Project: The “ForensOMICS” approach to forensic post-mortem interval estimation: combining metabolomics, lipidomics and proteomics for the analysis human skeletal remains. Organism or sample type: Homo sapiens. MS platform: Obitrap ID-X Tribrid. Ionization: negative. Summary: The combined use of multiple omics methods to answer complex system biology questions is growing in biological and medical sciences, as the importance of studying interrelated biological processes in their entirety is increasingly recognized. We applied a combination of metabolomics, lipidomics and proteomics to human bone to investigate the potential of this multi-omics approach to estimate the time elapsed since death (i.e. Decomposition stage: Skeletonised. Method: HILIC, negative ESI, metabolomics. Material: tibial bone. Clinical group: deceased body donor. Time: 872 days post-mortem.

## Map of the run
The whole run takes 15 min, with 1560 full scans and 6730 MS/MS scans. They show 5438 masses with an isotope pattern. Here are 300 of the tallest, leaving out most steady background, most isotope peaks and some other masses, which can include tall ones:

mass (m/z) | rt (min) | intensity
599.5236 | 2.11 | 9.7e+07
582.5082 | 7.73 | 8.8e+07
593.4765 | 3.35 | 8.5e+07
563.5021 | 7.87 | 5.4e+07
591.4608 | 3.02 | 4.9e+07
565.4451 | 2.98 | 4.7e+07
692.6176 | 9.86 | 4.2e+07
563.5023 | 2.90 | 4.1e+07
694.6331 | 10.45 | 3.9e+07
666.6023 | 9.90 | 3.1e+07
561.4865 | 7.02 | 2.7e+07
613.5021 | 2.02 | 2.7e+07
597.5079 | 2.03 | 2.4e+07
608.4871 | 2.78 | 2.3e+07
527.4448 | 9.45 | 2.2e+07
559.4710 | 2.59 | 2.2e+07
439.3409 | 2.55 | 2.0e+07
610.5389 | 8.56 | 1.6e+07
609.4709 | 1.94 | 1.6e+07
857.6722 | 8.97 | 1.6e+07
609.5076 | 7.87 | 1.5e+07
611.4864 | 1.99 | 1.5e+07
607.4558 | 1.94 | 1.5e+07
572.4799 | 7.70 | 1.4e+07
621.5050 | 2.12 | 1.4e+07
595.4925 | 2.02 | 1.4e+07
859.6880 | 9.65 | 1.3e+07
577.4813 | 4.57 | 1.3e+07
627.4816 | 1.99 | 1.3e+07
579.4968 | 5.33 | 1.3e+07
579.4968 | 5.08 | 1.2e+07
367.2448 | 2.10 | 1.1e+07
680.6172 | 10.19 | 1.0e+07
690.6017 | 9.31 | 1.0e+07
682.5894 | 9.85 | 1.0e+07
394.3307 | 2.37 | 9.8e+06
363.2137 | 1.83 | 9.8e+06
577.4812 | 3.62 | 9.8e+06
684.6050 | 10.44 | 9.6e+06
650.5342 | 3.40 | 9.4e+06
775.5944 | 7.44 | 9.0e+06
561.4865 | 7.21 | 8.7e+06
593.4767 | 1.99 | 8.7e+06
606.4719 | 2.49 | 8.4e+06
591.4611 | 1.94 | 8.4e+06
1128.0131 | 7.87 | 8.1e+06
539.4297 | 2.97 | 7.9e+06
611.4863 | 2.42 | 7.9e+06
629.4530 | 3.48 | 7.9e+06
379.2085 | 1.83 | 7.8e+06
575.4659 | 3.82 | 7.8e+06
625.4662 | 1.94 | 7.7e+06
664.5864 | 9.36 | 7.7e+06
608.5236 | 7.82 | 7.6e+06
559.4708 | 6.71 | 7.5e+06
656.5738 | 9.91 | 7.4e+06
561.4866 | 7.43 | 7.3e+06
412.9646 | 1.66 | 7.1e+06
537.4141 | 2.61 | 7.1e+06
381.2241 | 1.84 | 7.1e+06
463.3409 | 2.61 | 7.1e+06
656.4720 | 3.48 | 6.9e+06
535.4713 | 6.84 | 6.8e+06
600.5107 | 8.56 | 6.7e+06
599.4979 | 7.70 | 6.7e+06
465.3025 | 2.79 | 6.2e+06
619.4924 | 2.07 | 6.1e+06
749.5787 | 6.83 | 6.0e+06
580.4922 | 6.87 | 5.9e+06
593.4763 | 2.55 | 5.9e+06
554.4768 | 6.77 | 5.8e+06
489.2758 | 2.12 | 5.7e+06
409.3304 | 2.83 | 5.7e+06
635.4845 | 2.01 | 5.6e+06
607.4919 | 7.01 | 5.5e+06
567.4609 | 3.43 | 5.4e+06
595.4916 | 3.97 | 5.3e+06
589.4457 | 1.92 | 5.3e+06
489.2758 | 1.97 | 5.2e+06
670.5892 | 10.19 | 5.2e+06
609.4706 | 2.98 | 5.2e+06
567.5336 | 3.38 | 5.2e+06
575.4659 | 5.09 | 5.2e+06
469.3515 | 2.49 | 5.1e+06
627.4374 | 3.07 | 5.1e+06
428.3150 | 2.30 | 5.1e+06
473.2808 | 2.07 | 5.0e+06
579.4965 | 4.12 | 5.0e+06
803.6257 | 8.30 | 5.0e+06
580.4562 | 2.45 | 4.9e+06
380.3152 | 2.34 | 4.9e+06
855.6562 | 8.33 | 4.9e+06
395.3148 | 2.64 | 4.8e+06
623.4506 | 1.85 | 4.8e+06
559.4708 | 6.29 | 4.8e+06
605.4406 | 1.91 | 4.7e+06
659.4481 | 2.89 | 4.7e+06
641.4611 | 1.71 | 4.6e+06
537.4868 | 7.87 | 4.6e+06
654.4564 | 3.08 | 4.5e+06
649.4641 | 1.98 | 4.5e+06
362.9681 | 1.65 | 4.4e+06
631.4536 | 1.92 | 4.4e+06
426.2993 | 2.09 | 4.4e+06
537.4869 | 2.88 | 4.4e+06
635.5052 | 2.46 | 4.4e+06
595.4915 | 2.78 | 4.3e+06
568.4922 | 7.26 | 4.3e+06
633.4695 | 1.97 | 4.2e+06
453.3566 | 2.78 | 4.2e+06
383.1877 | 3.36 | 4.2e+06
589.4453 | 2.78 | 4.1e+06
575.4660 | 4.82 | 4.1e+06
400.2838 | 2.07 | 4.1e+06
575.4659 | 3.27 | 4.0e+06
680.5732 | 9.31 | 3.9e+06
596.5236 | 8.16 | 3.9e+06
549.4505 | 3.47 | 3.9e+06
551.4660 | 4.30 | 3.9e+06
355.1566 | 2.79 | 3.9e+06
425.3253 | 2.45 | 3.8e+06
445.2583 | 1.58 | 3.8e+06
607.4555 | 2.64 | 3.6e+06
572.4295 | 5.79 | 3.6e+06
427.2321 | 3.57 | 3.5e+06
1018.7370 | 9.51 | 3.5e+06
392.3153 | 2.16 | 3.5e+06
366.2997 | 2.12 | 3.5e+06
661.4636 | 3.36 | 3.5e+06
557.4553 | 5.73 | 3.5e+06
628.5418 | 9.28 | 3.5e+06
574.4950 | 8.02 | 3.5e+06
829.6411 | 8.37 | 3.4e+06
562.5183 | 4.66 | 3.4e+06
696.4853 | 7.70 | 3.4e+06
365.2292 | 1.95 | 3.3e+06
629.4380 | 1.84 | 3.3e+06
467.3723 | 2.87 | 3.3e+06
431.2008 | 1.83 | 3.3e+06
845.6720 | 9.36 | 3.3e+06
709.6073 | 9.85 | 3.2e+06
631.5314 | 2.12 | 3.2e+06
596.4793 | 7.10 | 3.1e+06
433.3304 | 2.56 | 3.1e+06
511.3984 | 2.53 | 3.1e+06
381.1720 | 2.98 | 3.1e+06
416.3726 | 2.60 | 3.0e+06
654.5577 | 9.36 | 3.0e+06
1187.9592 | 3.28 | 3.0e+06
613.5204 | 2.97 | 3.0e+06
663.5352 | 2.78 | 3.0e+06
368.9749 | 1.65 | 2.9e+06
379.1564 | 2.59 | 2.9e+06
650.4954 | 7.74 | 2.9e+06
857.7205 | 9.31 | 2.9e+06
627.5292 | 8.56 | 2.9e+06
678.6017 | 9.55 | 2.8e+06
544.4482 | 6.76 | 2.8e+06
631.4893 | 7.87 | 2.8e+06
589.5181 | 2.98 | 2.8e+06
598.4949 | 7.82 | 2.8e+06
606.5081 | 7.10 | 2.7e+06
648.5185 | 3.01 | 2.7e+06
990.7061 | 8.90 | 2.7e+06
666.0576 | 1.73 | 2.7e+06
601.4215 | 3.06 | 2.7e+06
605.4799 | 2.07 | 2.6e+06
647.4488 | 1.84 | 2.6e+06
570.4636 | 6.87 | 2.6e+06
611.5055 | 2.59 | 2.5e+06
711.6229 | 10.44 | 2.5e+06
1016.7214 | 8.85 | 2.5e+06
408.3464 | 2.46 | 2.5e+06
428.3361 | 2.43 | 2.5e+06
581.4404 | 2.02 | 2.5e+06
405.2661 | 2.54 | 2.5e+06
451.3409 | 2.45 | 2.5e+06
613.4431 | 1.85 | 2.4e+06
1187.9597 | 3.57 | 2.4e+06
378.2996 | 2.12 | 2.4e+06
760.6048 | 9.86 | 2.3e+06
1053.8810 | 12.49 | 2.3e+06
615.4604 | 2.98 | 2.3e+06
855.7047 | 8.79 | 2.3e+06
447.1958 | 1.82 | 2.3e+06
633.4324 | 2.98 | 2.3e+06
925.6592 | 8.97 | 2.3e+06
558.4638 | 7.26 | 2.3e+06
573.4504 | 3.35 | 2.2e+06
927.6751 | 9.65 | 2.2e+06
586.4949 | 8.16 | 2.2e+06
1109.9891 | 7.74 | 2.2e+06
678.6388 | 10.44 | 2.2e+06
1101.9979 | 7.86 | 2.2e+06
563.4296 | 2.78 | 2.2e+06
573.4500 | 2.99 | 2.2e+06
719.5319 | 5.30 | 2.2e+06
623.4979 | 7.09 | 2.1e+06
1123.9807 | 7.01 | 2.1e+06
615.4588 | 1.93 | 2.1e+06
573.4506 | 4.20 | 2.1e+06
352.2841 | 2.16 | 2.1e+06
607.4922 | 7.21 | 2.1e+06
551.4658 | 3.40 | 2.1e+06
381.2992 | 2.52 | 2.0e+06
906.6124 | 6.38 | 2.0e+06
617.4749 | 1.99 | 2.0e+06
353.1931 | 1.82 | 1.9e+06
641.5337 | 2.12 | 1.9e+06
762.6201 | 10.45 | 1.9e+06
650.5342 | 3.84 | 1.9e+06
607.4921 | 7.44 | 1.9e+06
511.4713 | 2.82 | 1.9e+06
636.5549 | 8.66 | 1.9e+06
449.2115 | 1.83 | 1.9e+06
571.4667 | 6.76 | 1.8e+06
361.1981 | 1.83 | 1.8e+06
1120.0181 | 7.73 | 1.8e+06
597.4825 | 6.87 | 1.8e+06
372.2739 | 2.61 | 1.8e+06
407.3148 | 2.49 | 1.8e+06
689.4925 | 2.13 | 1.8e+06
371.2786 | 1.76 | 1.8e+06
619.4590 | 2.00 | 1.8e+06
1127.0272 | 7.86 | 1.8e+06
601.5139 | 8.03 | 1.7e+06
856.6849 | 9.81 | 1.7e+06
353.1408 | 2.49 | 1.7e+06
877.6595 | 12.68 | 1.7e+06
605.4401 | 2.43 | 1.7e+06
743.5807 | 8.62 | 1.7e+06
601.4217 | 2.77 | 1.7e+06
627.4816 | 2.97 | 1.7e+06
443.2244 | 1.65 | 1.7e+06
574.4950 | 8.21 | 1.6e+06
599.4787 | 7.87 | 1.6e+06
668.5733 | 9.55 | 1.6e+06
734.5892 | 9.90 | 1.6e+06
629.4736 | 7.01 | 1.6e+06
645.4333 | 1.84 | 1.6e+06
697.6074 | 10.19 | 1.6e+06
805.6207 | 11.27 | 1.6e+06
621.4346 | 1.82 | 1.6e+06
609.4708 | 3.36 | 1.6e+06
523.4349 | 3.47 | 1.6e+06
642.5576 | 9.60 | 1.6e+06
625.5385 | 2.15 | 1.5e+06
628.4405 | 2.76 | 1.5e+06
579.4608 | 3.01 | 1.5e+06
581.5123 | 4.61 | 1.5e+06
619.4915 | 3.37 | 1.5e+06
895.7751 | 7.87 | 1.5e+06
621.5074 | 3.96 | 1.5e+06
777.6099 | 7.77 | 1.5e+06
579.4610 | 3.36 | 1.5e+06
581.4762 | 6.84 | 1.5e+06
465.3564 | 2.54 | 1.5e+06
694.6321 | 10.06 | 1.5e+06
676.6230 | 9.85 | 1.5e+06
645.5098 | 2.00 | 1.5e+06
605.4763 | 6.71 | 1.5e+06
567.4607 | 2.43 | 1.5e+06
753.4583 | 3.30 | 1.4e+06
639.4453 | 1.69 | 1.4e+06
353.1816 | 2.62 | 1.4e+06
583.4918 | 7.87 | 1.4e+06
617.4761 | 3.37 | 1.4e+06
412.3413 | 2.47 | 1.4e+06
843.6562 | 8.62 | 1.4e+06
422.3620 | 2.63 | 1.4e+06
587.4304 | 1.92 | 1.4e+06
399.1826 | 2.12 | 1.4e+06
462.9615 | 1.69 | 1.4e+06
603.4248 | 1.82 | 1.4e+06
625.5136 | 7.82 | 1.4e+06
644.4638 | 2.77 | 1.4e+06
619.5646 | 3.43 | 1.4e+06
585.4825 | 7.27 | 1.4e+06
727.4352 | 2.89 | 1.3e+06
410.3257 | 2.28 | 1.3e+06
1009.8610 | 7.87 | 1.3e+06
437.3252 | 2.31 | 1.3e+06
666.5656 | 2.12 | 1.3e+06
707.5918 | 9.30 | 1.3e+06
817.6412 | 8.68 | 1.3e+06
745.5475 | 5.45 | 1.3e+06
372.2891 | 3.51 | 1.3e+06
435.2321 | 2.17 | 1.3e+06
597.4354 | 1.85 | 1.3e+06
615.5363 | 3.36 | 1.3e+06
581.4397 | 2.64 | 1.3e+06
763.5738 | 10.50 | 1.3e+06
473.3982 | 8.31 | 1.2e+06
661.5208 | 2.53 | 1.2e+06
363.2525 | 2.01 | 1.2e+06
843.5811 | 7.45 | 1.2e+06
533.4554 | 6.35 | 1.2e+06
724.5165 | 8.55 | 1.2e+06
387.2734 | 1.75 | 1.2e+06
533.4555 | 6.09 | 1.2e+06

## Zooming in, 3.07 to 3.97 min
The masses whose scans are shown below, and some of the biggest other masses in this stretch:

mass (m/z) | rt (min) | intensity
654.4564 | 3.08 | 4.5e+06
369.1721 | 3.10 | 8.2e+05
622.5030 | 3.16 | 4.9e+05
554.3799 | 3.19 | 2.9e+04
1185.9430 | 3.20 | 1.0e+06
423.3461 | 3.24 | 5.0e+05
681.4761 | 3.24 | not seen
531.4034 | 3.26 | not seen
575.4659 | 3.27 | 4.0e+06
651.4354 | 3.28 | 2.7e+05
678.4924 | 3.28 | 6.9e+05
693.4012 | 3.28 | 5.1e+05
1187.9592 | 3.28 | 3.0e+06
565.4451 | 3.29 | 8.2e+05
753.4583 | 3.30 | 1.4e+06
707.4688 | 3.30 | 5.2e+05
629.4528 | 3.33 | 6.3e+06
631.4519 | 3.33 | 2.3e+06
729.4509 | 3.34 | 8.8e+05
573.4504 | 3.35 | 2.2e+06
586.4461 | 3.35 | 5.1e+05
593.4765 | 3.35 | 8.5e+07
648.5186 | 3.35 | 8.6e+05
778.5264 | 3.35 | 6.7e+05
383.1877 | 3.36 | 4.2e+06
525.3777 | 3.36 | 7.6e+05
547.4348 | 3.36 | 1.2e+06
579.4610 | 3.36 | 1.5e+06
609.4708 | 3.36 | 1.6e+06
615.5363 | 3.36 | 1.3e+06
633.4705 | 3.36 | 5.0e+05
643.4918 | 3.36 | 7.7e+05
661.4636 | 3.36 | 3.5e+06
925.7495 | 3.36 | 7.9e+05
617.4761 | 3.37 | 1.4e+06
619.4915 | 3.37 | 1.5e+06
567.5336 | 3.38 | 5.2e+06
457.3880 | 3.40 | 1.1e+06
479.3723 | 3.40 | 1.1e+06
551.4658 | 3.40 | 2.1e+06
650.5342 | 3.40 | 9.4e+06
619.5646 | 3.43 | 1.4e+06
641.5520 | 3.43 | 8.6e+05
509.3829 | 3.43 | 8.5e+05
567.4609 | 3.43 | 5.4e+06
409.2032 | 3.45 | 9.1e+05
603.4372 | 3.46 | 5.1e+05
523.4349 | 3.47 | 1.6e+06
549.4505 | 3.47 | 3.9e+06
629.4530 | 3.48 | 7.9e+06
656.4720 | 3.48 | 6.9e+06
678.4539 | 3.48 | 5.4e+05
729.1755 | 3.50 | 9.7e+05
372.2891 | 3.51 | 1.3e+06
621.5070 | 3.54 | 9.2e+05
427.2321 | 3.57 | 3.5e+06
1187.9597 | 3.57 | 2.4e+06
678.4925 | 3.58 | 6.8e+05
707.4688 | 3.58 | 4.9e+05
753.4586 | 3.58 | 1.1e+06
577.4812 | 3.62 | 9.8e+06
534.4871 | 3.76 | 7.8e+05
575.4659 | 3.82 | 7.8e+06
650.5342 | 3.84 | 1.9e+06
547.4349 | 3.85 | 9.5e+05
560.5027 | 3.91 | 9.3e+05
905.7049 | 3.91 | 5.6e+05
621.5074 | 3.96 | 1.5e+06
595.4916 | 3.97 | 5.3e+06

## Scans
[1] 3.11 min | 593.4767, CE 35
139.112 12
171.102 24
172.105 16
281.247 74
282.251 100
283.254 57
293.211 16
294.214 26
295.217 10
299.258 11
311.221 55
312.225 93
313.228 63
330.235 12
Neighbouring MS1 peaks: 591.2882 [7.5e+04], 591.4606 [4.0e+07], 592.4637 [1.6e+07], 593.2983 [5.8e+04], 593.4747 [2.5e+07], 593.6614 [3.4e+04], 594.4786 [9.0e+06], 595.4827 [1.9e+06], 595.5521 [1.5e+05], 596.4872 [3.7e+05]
C36H65O6-; most likely C36H66O6 as [M-H]-. No structure assigned. Much of the strong signal is not assigned to this ion.

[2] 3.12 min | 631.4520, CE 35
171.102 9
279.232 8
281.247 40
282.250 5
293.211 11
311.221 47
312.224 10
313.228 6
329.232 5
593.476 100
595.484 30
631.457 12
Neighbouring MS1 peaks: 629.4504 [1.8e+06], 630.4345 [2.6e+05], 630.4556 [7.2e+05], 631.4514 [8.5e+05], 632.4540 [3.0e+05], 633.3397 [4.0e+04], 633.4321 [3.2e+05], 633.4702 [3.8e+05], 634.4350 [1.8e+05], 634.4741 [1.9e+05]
Best ion formula, uncertain: C36H64NaO7-. This ion alone may not settle the call. Much of the strong signal is not assigned to this ion.

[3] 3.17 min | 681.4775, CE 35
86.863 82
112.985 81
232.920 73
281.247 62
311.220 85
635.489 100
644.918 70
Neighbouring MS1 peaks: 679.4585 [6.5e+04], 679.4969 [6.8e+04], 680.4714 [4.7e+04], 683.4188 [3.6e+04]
The ion is C36H65N4O8-. This scan alone may not settle the call.

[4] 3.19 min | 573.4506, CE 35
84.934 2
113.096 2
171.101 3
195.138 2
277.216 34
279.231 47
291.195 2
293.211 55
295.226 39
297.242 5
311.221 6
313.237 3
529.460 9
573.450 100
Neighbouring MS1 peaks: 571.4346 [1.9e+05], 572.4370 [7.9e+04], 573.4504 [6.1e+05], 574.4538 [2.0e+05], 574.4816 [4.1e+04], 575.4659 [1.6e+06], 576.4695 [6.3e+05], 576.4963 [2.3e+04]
The ion is C36H61O5-. Class: Fatty Acyls.
Fragment ions: 573.450 C36H61O5- (precursor); 529.460 C35H61O3-; 313.237 C18H33O4-; 311.221 C18H31O4-; 297.242 C18H33O3-; 295.226 C18H31O3-; 293.211 C18H29O3-; 291.195 C18H27O3-; 279.231 C18H31O2-; 277.216 C18H29O2-; 195.138 C12H19O2-; 171.101 C9H15O3-; 113.096 C7H13O-

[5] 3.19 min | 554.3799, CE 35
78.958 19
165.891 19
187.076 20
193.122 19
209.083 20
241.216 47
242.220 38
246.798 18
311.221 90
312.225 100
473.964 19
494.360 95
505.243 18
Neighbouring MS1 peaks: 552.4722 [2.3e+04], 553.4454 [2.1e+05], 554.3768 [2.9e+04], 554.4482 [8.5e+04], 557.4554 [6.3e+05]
The ion is C27H57NO8P-. Class: Glycerophospholipids. This scan alone may not settle the call. The spectrum may be mixed.
Fragment ions: 494.360 C25H53NO6P-; 241.216 C15H29O2-; 193.122 C12H17O2-; 187.076 C12H11O2-; 78.958 O3P-

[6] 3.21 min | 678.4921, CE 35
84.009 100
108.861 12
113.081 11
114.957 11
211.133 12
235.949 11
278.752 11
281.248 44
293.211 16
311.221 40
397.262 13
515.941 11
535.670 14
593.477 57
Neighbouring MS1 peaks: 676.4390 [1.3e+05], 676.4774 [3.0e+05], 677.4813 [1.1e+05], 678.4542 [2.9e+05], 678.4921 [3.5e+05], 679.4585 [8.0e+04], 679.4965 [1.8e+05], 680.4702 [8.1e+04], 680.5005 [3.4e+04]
Formula: undetermined. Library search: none.

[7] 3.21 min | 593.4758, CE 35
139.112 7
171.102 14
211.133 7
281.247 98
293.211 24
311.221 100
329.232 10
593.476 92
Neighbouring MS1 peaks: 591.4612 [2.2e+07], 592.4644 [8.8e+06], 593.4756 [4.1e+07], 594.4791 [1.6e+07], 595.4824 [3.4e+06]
The ion is C36H65O6-. Class: Fatty Acyls.
Fragment ions: 593.476 C36H65O6- (precursor); 329.232 C18H33O5-; 311.221 C18H31O4-; 293.211 C18H29O3-; 281.247 C18H33O2-; 211.133 C12H19O3-; 171.102 C9H15O3-; 139.112 C9H15O-

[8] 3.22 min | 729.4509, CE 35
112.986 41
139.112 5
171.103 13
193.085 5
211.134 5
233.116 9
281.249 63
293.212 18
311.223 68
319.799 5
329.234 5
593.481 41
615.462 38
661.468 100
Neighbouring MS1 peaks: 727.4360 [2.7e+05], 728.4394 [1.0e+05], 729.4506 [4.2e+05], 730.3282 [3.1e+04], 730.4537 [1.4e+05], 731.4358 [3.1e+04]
Tentative formulas, best first: C37H65N2O12-, score 0.11. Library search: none.

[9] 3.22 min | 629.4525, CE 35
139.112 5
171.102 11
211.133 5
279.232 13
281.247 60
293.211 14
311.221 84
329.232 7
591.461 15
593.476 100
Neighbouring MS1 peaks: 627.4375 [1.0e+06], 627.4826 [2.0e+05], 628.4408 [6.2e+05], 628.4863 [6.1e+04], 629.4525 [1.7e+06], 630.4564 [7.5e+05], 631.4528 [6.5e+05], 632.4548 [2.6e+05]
Appears at about the same time as scan 1, and together they fit one molecule, C36H66O6, as [M-H]- there and [M+Cl]- here. That would make the ion C36H66ClO6-.
Fragment ions: 593.476 C36H65O6-; 329.232 C18H33O5-; 311.221 C18H31O4-; 293.211 C18H29O3-; 281.247 C18H33O2-; 279.232 C18H31O2-; 211.133 C12H19O3-; 171.102 C9H15O3-; 139.112 C9H15O-

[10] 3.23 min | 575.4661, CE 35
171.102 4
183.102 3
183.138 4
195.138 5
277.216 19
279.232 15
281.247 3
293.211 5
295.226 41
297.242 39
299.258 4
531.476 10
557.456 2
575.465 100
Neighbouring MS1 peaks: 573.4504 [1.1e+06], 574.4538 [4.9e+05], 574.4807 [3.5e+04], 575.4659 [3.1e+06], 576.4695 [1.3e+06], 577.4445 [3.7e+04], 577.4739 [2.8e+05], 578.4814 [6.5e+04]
The ion is C36H63O5-. Class: Fatty Acyls.
Fragment ions: 575.465 C36H63O5- (precursor); 557.456 C36H61O4-; 531.476 C35H63O3-; 299.258 C18H35O3-; 297.242 C18H33O3-; 295.226 C18H31O3-; 293.211 C18H29O3-; 281.247 C18H33O2-; 279.232 C18H31O2-; 277.216 C18H29O2-; 195.138 C12H19O2-; 183.138 C11H19O2-; 183.102 C10H15O3-; 171.102 C9H15O3-

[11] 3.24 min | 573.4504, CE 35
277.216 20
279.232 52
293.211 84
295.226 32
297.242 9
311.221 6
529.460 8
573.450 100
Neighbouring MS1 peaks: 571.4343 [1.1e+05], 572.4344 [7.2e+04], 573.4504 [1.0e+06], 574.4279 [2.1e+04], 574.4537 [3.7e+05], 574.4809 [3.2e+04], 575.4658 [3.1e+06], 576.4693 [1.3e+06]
The ion is C36H61O5-. Class: Fatty Acyls.
Fragment ions: 573.450 C36H61O5- (precursor); 529.460 C35H61O3-; 311.221 C18H31O4-; 297.242 C18H33O3-; 295.226 C18H31O3-; 293.211 C18H29O3-; 279.232 C18H31O2-; 277.216 C18H29O2-

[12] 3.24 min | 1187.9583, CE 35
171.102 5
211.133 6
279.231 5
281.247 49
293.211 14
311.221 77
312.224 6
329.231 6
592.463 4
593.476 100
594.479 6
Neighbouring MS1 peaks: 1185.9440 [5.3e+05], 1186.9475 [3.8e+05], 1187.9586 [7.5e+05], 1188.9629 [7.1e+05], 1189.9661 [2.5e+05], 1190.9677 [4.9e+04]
Elutes with scan 1, and the two masses fit one molecule, C36H66O6, as [M-H]- there and [2M-H]- here. That would make the ion C72H131O12-.
Fragment ions: 329.231 C18H33O5-; 311.221 C18H31O4-; 293.211 C18H29O3-; 281.247 C18H33O2-; 279.231 C18H31O2-; 211.133 C12H19O3-; 171.102 C9H15O3-

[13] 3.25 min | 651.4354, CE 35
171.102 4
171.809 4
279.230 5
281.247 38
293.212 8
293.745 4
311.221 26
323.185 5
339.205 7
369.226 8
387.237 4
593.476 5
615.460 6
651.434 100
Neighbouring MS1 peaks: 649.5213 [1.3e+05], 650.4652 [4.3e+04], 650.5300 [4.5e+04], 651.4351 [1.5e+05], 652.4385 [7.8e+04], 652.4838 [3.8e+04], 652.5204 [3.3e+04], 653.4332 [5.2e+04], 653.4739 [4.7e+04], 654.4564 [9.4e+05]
Losses from the precursor: HCl to 615.460. Tentative formulas, best first: C38H64ClO6-, score 0.16. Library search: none.

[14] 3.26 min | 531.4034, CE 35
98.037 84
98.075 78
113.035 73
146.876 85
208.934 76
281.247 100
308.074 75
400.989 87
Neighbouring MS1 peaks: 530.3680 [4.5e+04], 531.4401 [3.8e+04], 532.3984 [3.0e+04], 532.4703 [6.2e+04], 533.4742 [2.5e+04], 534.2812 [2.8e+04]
Best ion formula, uncertain: C30H59O5S-. This scan alone may not settle the call.

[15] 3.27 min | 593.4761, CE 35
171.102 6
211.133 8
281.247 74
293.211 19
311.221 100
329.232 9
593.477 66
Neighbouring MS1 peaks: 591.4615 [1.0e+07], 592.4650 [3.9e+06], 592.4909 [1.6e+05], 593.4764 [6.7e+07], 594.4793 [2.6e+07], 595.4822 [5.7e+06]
The ion is C36H65O6-. Class: Fatty Acyls.
Fragment ions: 593.477 C36H65O6- (precursor); 329.232 C18H33O5-; 311.221 C18H31O4-; 293.211 C18H29O3-; 281.247 C18H33O2-; 211.133 C12H19O3-; 171.102 C9H15O3-

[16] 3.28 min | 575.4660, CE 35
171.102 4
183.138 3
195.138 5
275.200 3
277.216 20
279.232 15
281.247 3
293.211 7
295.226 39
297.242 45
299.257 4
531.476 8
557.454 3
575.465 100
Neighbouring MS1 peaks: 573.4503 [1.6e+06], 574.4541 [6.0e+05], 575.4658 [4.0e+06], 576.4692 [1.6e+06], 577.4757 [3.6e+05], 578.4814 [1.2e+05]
The ion is C36H63O5-. Class: Fatty Acyls.
Fragment ions: 575.465 C36H63O5- (precursor); 557.454 C36H61O4-; 531.476 C35H63O3-; 299.257 C18H35O3-; 297.242 C18H33O3-; 295.226 C18H31O3-; 293.211 C18H29O3-; 281.247 C18H33O2-; 279.232 C18H31O2-; 277.216 C18H29O2-; 275.200 C18H27O2-; 195.138 C12H19O2-; 183.138 C11H19O2-; 171.102 C9H15O3-

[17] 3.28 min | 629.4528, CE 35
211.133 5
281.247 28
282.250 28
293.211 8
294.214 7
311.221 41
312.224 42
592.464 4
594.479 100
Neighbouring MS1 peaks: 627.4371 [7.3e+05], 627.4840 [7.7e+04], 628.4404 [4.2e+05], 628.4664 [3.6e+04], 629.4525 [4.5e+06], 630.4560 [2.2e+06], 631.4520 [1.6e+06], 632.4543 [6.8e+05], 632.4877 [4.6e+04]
Appears at about the same time as scan 1, and together they fit one molecule, C36H66O6, as [M-H]- there and [M+Cl]- here. So this ion is probably C36H66ClO6-.
Fragment ions: 311.221 C18H31O4-; 293.211 C18H29O3-; 281.247 C18H33O2-; 211.133 C12H19O3-

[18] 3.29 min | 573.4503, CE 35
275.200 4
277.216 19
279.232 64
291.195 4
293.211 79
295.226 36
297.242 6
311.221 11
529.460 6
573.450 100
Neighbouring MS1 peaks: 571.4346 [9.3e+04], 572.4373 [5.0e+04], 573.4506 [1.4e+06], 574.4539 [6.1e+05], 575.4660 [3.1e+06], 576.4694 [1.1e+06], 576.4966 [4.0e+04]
The ion is C36H61O5-. Class: Fatty Acyls.
Fragment ions: 573.450 C36H61O5- (precursor); 529.460 C35H61O3-; 311.221 C18H31O4-; 297.242 C18H33O3-; 295.226 C18H31O3-; 293.211 C18H29O3-; 291.195 C18H27O3-; 279.232 C18H31O2-; 277.216 C18H29O2-; 275.200 C18H27O2-

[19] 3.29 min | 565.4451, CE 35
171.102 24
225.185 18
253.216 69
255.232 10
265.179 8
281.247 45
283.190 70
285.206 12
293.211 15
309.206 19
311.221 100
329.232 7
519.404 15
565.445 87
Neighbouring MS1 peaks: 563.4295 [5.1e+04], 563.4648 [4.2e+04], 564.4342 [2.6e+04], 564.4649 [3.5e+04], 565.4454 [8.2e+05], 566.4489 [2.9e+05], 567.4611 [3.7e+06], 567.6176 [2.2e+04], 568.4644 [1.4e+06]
The ion is C34H61O6-. Class: Fatty Acyls.
Fragment ions: 565.445 C34H61O6- (precursor); 519.404 C32H55O5-; 329.232 C18H33O5-; 311.221 C18H31O4-; 309.206 C18H29O4-; 293.211 C18H29O3-; 285.206 C16H29O4-; 283.190 C16H27O4-; 281.247 C18H33O2-; 265.179 C16H25O3-; 255.232 C16H31O2-; 253.216 C16H29O2-; 225.185 C14H25O2-; 171.102 C9H15O3-

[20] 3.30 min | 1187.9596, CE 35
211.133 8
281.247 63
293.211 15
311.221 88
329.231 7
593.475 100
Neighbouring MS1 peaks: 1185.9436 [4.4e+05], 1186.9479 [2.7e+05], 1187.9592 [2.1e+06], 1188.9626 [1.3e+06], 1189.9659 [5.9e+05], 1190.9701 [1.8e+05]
Appears at about the same time as scan 1, and the two masses fit one molecule, C36H66O6, as [M-H]- there and [2M-H]- here. That would make the ion C72H131O12-.
Fragment ions: 329.231 C18H33O5-; 311.221 C18H31O4-; 293.211 C18H29O3-; 281.247 C18H33O2-; 211.133 C12H19O3-

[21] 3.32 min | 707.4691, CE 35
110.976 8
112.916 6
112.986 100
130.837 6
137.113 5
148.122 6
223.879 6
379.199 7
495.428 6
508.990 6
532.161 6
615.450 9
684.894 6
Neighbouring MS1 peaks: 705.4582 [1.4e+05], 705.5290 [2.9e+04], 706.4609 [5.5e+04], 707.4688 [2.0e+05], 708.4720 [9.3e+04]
This mass peaks at the same time as that of scan 1, and the two masses fit one molecule, C36H66O6, as [M-H]- there and [M+CF3COO]- here. The ion is then C38H66F3O8-.
Fragment ions: 137.113 C7H15F2-; 112.986 C2F3O2-

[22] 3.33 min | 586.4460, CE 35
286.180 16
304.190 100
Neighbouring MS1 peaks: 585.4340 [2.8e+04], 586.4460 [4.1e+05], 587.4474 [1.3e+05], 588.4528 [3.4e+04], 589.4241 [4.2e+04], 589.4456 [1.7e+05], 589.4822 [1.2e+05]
C36H60NO5-; most likely C36H61NO5 as [M-H]-. No structure assigned.
Fragment ions: 304.190 C18H26NO3-; 286.180 C18H24NO2-

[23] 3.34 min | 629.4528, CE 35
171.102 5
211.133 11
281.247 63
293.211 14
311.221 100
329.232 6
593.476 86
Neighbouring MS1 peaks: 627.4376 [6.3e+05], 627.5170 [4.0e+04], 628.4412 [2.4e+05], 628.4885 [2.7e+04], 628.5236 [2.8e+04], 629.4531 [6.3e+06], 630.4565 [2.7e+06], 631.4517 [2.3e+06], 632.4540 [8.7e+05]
This mass peaks at the same time as that of scan 1, and the two masses fit one molecule, C36H66O6, as [M-H]- there and [M+Cl]- here. That would make the ion C36H66ClO6-.
Fragment ions: 593.476 C36H65O6-; 329.232 C18H33O5-; 311.221 C18H31O4-; 293.211 C18H29O3-; 281.247 C18H33O2-; 211.133 C12H19O3-; 171.102 C9H15O3-

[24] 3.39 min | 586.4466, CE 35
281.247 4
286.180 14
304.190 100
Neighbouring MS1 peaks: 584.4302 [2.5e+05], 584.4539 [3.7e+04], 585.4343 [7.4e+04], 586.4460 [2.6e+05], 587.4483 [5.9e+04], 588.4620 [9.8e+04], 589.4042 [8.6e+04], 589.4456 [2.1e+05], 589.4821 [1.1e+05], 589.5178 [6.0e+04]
C36H60NO5-; most likely C36H61NO5 as [M-H]-. No structure assigned.
Fragment ions: 304.190 C18H26NO3-; 286.180 C18H24NO2-; 281.247 C18H33O2-

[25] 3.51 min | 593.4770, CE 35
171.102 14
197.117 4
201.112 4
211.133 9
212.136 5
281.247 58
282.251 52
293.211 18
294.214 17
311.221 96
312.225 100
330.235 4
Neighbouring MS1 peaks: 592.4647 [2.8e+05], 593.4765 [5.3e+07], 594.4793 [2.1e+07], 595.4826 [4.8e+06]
The ion is C36H65O6-. Class: Fatty Acyls.
Fragment ions: 311.221 C18H31O4-; 293.211 C18H29O3-; 281.247 C18H33O2-; 211.133 C12H19O3-; 201.112 C10H17O4-; 197.117 C11H17O3-; 171.102 C9H15O3-

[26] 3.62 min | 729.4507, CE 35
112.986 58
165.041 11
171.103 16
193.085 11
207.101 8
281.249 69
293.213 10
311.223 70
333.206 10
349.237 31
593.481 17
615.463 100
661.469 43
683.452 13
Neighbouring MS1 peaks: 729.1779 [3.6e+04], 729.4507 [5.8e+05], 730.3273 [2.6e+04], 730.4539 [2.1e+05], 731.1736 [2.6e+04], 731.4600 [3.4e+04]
Best ion formula, uncertain: C40H66NaO10-. This ion alone may not settle the call.
Fragment ions: 683.452 C39H64NaO8-; 593.481 C36H65O6-; 311.223 C18H31O4-; 293.213 C18H29O3-; 281.249 C18H33O2-; 171.103 C9H15O3-; 165.041 C5H9O6-; 112.986 C2H2NaO4-

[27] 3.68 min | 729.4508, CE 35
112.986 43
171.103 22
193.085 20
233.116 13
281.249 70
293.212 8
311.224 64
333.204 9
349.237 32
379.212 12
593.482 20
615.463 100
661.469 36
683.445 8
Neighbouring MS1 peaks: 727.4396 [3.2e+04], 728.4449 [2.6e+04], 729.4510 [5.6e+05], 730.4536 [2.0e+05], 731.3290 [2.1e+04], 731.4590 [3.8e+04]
Best ion formula, uncertain: C40H66NaO10-. This ion alone may not settle the call.
Fragment ions: 683.445 C39H64NaO8-; 593.482 C36H65O6-; 311.224 C18H31O4-; 293.212 C18H29O3-; 281.249 C18H33O2-; 171.103 C9H15O3-; 112.986 C2H2NaO4-

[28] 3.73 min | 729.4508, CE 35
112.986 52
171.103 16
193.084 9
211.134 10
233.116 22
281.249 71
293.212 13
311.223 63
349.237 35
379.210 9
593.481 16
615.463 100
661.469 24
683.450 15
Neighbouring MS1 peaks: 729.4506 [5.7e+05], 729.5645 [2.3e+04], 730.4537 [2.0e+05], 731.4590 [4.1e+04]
Best ion formula, uncertain: C40H66NaO10-. This ion alone may not settle the call.
Fragment ions: 683.450 C39H64NaO8-; 593.481 C36H65O6-; 311.223 C18H31O4-; 293.212 C18H29O3-; 281.249 C18H33O2-; 211.134 C12H19O3-; 193.084 C9H14NaO3-; 171.103 C9H15O3-; 112.986 C2H2NaO4-

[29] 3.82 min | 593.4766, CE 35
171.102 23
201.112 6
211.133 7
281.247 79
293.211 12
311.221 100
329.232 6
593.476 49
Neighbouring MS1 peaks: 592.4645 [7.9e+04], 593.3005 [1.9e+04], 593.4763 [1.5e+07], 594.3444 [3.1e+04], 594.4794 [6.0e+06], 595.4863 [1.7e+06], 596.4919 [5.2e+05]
The ion is C36H65O6-. Class: Fatty Acyls.
Fragment ions: 593.476 C36H65O6- (precursor); 329.232 C18H33O5-; 311.221 C18H31O4-; 293.211 C18H29O3-; 281.247 C18H33O2-; 211.133 C12H19O3-; 201.112 C10H17O4-; 171.102 C9H15O3-

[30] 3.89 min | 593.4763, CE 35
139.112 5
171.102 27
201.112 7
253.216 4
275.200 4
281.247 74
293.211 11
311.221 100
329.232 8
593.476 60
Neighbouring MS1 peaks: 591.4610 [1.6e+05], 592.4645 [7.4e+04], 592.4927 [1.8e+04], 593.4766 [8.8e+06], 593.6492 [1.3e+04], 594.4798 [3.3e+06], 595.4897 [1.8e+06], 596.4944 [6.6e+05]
The ion is C36H65O6-. Class: Fatty Acyls.
Fragment ions: 593.476 C36H65O6- (precursor); 329.232 C18H33O5-; 311.221 C18H31O4-; 293.211 C18H29O3-; 281.247 C18H33O2-; 275.200 C18H27O2-; 253.216 C16H29O2-; 201.112 C10H17O4-; 171.102 C9H15O3-; 139.112 C9H15O-

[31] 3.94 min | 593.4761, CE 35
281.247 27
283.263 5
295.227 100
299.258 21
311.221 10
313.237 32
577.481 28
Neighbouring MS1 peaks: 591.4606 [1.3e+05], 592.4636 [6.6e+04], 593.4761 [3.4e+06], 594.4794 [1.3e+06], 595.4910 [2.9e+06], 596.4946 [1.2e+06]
Best ion formula, uncertain: C36H65O6-.
Fragment ions: 313.237 C18H33O4-; 311.221 C18H31O4-; 299.258 C18H35O3-; 295.227 C18H31O3-; 283.263 C18H35O2-; 281.247 C18H33O2-

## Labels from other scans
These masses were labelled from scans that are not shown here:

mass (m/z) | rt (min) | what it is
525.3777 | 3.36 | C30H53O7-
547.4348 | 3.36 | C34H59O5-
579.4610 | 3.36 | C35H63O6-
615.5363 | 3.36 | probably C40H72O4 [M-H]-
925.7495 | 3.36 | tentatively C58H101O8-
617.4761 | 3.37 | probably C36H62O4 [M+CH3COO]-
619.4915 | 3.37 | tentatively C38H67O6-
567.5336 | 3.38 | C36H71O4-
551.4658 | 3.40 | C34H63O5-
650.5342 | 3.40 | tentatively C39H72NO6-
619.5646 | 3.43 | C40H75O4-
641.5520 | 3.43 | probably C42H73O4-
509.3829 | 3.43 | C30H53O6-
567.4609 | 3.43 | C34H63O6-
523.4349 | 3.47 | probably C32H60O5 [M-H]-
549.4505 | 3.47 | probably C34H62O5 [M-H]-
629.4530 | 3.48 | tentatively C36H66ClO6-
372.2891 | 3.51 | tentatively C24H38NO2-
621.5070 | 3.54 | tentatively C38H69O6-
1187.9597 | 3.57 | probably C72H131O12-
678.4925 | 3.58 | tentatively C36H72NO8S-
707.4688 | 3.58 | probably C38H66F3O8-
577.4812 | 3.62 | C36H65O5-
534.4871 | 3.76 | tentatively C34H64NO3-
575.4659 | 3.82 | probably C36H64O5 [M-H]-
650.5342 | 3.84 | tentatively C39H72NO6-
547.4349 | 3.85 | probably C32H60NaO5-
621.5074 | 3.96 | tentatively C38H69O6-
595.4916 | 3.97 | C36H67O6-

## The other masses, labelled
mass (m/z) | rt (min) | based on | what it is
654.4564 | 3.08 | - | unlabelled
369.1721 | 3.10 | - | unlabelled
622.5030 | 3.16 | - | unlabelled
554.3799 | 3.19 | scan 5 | probably C27H57NO8P- (the spectrum may be mixed)
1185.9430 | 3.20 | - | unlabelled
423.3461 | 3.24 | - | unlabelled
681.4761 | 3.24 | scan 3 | probably C36H65N4O8- (not in the survey scan, so doubtful)
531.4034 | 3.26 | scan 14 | tentatively C30H59O5S- (not in the survey scan, so doubtful)
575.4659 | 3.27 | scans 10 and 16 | C36H63O5-
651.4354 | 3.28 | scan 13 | unlabelled
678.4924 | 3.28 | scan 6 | unlabelled
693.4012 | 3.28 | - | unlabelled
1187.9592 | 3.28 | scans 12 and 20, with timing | probably [2M-H]- of the molecule that gives 593.4765 (C36H66O6)
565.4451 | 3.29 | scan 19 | C34H61O6-
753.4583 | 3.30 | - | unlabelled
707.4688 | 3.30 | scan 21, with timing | probably [M+CF3COO]- of the molecule that gives 593.4765 (C36H66O6)
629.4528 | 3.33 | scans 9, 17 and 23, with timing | probably [M+Cl]- of the molecule that gives 593.4765 (C36H66O6)
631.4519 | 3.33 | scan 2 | tentatively C36H64NaO7- (the spectrum may be mixed)
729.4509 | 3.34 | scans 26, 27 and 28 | tentatively C40H66NaO10-
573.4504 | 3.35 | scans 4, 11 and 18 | C36H61O5-
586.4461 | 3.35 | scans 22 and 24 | probably C36H61NO5 [M-H]-
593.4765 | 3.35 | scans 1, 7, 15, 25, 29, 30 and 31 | probably C36H66O6 [M-H]- (the spectrum may be mixed)
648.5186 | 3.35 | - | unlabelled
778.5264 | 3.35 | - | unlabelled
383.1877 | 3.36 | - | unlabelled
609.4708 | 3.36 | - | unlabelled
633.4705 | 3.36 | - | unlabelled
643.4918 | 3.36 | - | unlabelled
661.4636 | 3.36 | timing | probably [M-H+HCOONa]- of the molecule that gives 593.4765 (C36H66O6)
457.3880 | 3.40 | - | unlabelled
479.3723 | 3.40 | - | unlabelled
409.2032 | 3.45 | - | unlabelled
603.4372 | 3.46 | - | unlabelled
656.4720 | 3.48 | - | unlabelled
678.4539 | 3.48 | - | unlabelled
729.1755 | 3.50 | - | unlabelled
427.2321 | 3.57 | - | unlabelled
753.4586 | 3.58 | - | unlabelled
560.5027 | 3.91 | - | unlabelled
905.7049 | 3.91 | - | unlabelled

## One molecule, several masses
- At 3.35 min, 5 masses probably come from one molecule, C36H66O6: 593.4765 [M-H]-, 629.4528 [M+Cl]-, 661.4636 [M-H+HCOONa]-, 707.4688 [M+CF3COO]- and 1187.9592 [2M-H]-.